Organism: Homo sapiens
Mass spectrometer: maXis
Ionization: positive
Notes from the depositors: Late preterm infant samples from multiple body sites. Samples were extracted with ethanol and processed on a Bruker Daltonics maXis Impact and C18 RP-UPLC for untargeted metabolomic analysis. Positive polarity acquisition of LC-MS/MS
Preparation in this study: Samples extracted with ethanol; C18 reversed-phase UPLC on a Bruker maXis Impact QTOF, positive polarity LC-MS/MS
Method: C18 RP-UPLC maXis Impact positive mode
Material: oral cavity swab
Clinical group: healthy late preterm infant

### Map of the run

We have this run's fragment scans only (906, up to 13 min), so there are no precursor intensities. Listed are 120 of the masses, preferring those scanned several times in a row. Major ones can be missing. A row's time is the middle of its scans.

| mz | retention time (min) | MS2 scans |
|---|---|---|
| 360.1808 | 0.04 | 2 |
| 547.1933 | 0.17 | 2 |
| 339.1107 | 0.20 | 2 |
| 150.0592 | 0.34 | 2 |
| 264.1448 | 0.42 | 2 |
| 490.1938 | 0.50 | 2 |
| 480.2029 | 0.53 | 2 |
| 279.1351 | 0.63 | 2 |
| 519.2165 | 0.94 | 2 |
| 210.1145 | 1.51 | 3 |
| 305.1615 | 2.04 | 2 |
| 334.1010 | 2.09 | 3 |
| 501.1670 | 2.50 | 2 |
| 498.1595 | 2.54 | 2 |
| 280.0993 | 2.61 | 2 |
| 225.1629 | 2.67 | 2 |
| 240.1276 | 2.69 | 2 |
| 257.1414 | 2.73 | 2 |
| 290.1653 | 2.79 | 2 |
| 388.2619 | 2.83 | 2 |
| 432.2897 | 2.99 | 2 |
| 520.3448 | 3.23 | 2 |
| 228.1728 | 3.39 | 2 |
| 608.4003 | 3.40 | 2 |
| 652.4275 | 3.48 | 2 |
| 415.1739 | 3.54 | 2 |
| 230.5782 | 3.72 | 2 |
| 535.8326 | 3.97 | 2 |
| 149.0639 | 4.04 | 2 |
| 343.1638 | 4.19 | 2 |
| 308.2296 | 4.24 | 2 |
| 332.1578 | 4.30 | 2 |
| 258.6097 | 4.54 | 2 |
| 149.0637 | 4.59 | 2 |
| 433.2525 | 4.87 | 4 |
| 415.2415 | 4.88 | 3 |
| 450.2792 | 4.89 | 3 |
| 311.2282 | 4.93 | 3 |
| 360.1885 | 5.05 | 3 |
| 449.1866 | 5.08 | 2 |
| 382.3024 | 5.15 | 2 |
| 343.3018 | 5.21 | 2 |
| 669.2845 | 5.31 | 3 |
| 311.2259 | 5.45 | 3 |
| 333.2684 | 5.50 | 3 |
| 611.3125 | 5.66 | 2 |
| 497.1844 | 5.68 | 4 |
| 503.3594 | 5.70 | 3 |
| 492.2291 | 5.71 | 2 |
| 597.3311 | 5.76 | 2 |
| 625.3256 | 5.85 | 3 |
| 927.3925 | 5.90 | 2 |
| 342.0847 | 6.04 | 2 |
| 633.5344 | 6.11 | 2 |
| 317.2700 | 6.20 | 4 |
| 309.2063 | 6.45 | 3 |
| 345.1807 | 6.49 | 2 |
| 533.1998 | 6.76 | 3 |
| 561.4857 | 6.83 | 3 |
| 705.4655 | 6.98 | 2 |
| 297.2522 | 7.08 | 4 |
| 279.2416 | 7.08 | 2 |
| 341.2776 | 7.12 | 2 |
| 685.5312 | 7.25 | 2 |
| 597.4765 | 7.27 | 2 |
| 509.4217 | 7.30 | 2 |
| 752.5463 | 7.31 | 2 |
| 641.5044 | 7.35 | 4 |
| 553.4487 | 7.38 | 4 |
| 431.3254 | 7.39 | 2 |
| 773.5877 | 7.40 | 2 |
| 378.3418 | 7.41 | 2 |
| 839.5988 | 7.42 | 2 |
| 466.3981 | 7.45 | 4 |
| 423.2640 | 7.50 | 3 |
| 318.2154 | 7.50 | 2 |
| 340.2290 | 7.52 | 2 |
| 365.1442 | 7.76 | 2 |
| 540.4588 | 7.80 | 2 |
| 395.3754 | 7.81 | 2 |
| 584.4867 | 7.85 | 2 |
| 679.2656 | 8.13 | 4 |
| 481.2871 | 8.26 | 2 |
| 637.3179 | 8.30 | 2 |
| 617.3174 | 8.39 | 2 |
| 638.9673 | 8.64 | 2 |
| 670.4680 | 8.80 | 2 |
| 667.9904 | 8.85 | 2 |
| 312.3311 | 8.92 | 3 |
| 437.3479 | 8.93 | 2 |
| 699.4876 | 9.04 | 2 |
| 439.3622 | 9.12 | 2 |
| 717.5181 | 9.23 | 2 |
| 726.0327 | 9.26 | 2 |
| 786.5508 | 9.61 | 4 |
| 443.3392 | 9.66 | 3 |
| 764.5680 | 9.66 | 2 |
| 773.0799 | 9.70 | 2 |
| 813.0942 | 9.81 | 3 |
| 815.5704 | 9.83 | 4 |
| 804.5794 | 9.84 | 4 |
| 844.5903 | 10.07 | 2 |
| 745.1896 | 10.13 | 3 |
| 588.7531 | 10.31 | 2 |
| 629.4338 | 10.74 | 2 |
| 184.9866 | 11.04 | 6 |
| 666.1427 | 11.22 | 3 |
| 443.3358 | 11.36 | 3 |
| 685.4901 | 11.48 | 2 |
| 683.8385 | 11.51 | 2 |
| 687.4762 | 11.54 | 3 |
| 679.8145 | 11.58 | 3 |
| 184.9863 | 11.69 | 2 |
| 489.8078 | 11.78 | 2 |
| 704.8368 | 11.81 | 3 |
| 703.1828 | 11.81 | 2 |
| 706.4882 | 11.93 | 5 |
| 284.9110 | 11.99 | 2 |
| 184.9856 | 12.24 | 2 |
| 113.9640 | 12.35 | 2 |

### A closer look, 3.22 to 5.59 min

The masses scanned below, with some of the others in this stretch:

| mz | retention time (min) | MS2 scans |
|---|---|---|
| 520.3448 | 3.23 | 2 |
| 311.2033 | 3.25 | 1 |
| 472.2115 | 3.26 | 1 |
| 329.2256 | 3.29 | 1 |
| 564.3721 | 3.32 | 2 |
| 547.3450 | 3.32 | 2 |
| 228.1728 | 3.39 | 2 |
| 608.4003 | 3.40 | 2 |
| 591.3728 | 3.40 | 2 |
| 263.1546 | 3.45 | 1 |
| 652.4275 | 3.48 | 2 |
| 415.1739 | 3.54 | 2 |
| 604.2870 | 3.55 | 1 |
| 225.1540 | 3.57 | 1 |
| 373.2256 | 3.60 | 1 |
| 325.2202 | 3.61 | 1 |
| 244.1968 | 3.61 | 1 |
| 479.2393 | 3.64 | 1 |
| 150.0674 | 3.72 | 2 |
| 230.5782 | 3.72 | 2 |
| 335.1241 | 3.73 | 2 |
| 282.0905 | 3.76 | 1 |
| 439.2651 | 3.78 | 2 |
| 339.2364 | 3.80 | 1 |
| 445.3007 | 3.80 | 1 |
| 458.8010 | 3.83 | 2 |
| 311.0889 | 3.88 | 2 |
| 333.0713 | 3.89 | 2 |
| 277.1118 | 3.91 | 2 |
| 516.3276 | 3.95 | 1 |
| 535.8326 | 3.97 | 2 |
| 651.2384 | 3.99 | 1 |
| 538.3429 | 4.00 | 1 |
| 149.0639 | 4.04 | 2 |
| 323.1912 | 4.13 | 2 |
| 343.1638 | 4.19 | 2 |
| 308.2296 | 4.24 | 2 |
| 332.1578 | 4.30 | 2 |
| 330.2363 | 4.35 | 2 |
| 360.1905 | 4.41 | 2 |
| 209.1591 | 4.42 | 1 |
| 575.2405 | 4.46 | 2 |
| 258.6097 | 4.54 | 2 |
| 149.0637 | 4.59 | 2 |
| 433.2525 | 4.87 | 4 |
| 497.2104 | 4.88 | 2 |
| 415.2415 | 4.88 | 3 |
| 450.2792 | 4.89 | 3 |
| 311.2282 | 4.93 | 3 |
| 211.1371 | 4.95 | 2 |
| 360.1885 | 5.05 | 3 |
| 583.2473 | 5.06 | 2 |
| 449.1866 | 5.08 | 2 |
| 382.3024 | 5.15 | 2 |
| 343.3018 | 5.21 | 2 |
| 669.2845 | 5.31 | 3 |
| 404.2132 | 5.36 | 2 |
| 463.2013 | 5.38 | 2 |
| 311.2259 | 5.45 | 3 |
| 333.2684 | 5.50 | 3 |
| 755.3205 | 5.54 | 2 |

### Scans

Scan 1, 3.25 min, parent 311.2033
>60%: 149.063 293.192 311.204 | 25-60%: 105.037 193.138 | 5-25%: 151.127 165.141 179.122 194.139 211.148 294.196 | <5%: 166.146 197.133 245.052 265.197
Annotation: Losses from the precursor: H2O to 293.192. By mass alone: 165.141 C10H17N2+. Formula: undetermined. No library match.

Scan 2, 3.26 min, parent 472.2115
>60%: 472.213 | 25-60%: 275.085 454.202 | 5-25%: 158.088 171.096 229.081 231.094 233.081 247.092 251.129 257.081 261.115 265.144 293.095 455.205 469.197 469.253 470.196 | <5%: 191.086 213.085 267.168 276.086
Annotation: Losses from the precursor: H2O to 454.202. Formula candidates: C21H34N3O7S+, score 0.10. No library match.

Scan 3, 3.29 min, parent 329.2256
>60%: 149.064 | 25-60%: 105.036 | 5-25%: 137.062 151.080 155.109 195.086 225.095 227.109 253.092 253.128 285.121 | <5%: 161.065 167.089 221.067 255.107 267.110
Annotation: By mass alone: 155.109 C9H15O2+. Formula candidates: C17H33N2O2S+, score 0.29. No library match.

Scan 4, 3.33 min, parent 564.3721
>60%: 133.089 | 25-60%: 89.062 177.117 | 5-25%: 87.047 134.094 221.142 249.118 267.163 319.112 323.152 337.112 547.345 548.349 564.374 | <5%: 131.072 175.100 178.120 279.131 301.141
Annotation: Ion formula probably C28H54NO10+. This spectrum alone may not be enough to confirm it.
Annotated peaks:
- 131.072 C6H11O3+
- 337.112 C13H21O10+
- 547.345 C28H51O10+ (NH3 lost)
- 564.374 C28H54NO10+ precursor

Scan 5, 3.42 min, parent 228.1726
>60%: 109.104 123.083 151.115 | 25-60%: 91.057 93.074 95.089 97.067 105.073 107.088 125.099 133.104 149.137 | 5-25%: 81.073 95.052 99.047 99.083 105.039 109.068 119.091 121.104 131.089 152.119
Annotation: By mass alone: 123.083 C8H11O+, 107.088 C8H11+, 99.083 C6H11O+. Formula: undetermined. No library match.

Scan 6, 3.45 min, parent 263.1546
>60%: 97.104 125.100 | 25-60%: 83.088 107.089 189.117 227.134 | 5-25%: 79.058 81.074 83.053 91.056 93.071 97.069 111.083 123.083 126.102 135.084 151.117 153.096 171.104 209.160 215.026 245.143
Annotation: Losses from the precursor: 2 H2O to 227.134. By mass alone: 93.071 C7H9+, 83.088 C6H11+. Formula: undetermined. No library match.

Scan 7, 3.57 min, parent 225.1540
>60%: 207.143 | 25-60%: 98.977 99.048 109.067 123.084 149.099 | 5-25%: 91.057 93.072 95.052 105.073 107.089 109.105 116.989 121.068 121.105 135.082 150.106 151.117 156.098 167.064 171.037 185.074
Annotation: Losses from the precursor: H2O to 207.143. Formula: undetermined. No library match.

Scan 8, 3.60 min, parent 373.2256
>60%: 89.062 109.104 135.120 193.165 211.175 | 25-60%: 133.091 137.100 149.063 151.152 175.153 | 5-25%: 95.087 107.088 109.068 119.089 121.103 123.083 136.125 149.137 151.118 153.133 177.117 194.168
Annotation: Ion formula probably C19H33O7+. A better scan would help confirm this. Much of the strong signal is not assigned to this ion.

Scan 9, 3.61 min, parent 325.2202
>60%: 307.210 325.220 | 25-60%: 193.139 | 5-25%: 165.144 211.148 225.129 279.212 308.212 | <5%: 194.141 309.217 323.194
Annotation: Ion formula probably C22H29O2+. A better scan would help confirm this.
Structure candidates, most likely first:
- 0.07 megestrol, CC(=O)C1(O)CCC2C3C=C(C)C4=CC(=O)CCC4(C)C3CCC21C as [M+H-H2O]+
- 0.03 CC(=O)C1=C(C)CC2C3C=CC4=CC(=O)CCC4(C)C3CCC12C as [M+H]+
- 0.90 not listed
Annotated peaks:
- 211.148 C16H19+
- 225.129 C16H17O+
- 279.212 C21H27+ (CH2O2 lost)
- 307.210 C22H27O+ (H2O lost)
- 325.220 C22H29O2+ precursor

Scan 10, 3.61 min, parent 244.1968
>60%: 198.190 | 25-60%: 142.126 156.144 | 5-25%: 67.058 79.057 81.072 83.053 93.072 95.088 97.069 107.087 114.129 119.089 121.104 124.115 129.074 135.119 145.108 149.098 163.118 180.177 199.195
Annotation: Losses from the precursor: CH2O2 to 198.190. Formula: undetermined. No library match.

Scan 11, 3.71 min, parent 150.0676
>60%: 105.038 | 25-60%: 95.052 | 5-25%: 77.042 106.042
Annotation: Ion formula probably C7H8N3O+. A better scan would help confirm this. Much of the strong signal is not assigned to this ion.

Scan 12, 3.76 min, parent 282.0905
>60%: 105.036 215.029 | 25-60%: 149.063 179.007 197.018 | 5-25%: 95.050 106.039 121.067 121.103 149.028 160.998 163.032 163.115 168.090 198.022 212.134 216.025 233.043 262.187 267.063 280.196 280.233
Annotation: By mass alone: 121.103 C9H13+. Formula candidates: C12H16N3O3S+, score 0.35. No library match.

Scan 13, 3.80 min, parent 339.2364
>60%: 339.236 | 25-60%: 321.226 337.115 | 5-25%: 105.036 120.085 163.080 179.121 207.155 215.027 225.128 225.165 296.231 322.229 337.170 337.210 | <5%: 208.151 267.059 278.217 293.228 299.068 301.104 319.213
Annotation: Losses from the precursor: H2O to 321.226, HNCO to 296.231. Formula: undetermined. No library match.

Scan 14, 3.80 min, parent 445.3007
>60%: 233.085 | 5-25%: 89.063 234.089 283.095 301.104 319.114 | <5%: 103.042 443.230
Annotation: Ion formula probably C21H41N4O6+. A better scan would help confirm this.

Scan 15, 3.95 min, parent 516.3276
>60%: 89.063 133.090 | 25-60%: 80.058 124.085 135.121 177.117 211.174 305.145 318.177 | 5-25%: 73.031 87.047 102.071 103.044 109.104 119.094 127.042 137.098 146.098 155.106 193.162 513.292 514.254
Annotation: By mass alone: 109.104 C8H13+. Formula: undetermined. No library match.

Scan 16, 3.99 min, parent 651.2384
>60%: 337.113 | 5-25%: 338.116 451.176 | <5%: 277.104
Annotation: Ion formula probably C34H36N4NaO8+.

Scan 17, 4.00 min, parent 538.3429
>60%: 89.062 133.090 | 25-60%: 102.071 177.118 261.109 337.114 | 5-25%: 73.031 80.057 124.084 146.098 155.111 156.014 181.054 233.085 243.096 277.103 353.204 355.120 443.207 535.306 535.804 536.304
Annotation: By mass alone: 89.062 C4H9O2+, 73.031 C3H5O2+. Commonly read as 89.062 (polyethylene glycol unit), though other structures fit. Formula: undetermined. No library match.

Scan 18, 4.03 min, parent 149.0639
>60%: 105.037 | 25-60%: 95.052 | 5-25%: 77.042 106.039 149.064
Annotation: Formula candidates: C6H13O2S+, score 0.38. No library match.

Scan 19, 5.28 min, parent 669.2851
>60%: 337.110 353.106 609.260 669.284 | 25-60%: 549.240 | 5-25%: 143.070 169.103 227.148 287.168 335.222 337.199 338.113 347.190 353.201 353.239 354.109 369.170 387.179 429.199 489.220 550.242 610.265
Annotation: Losses from the precursor: C6H12O6 to 489.220. Formula: undetermined. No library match.

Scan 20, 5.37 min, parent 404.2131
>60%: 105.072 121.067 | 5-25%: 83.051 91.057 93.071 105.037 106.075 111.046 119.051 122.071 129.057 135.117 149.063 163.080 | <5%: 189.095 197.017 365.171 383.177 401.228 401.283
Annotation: C22H30NO6+; most likely C22H26O6 as [M+NH4]+. No structure assigned.
Structure candidates for C22H26O6 [M+NH4]+, most likely first:
- 0.47 Cc1ccc(C2OC3COC(c4ccc(C)cc4)OC3C(C(O)CO)O2)cc1
- 0.09 Cc1ccc(C2OCC(C(O)C(O)C3COC(c4ccc(C)cc4)O3)O2)cc1
- 0.04 Cc1ccccc1C1OC2COC(c3ccccc3C)OC2C(C(O)CO)O1
- 0.03 Cc1ccc(C2OCC(C3OC(c4ccc(C)cc4)OC3C(O)CO)O2)cc1
- 0.37 not listed
Annotated peaks:
- 83.051 C5H7O+
- 93.071 C7H9+
- 105.072 C8H9+
- 111.046 C6H7O2+
- 119.051 C8H7O+
- 121.067 C8H9O+
- 129.057 C6H9O3+
- 135.117 C10H15+

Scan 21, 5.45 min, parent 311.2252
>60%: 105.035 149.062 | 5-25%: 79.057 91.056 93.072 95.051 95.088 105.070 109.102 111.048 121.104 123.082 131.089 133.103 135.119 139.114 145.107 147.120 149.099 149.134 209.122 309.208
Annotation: Composition C18H31O4+; not identified further.
Annotated peaks:
- 91.056 C7H7+
- 93.072 C7H9+
- 95.051 C6H7O+
- 95.088 C7H11+
- 105.035 C7H5O+
- 105.070 C8H9+
- 109.102 C8H13+
- 121.104 C9H13+
- 123.082 C8H11O+
- 133.103 C10H13+
- 135.119 C10H15+
- 139.114 C9H15O+
- 149.062 C9H9O2+
- 149.099 C10H13O+
- 149.134 C11H17+

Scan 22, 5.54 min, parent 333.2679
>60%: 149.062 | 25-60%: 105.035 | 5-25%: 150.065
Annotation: Composition C18H37O5+; not identified further. A better scan would help confirm this. Much of the strong signal is not assigned to this ion.

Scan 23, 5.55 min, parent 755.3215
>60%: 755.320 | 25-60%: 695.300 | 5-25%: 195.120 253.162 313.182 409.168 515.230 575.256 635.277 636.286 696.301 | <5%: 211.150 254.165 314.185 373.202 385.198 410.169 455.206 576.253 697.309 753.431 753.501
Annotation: Ion formula probably C34H52NaO17+.
Annotated peaks:
- 195.120 C15H15+
- 211.150 C16H19+
- 253.162 C18H21O+
- 455.206 C24H32NaO7+
- 755.320 C34H52NaO17+ precursor

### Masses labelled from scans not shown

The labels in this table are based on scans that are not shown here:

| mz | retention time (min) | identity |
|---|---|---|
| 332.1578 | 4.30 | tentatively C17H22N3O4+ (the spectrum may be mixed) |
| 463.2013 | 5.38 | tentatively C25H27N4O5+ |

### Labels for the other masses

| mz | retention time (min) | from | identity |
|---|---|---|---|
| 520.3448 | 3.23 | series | probably an ethoxylated polymer, in a series with steps of C2H4O |
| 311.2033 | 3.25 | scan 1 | unlabelled |
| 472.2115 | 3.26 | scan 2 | unlabelled |
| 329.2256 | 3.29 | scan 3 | unlabelled |
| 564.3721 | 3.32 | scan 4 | tentatively C28H54NO10+, in a PEG-type series, so probably a contaminant |
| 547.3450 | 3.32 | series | probably an ethoxylated polymer, in a series with steps of C2H4O |
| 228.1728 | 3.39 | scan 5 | unlabelled |
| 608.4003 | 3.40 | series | probably an ethoxylated polymer, in a series with steps of C2H4O |
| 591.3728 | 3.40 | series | probably an ethoxylated polymer, in a series with steps of C2H4O |
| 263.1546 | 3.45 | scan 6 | unlabelled |
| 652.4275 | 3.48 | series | probably an ethoxylated polymer, in a series with steps of C2H4O |
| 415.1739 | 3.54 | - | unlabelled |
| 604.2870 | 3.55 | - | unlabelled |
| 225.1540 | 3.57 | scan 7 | unlabelled |
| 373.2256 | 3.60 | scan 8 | tentatively C19H33O7+ (the spectrum may be mixed) |
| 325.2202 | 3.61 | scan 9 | tentatively C22H29O2+ |
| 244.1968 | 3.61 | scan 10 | unlabelled |
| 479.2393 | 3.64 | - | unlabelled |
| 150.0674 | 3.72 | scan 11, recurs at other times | tentatively C7H8N3O+ (the spectrum may be mixed) (perhaps background, or a peak's tail) |
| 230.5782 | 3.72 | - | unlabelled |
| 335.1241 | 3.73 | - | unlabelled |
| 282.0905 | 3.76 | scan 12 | unlabelled |
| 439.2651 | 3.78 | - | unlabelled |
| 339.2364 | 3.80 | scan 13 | unlabelled |
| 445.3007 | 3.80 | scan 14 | tentatively C21H41N4O6+ |
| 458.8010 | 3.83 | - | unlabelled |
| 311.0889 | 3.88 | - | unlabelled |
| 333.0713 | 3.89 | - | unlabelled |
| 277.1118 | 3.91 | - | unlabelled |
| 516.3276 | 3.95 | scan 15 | unlabelled |
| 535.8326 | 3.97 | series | probably an ethoxylated polymer, in a series with steps of C2H4O |
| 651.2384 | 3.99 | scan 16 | tentatively C34H36N4NaO8+ |
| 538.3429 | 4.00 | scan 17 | unlabelled |
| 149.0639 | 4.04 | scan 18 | unlabelled |
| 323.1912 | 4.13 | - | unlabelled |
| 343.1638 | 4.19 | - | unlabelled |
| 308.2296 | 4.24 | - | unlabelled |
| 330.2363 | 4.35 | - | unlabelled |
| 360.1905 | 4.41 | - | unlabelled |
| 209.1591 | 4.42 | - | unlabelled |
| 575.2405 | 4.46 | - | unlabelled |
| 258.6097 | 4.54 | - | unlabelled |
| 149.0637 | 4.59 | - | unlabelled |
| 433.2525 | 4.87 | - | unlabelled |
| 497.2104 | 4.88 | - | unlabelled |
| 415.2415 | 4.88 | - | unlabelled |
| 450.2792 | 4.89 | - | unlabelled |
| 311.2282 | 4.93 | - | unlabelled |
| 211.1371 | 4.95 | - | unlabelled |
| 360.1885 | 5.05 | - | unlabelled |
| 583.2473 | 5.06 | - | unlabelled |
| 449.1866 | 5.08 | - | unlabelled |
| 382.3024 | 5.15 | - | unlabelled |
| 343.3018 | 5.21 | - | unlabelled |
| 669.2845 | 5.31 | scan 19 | unlabelled |
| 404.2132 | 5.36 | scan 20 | probably C22H26O6 [M+NH4]+ |
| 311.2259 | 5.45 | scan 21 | C18H31O4+ |
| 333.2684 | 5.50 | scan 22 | probably C18H37O5+ (the spectrum may be mixed) |
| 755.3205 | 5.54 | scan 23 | tentatively C34H52NaO17+ |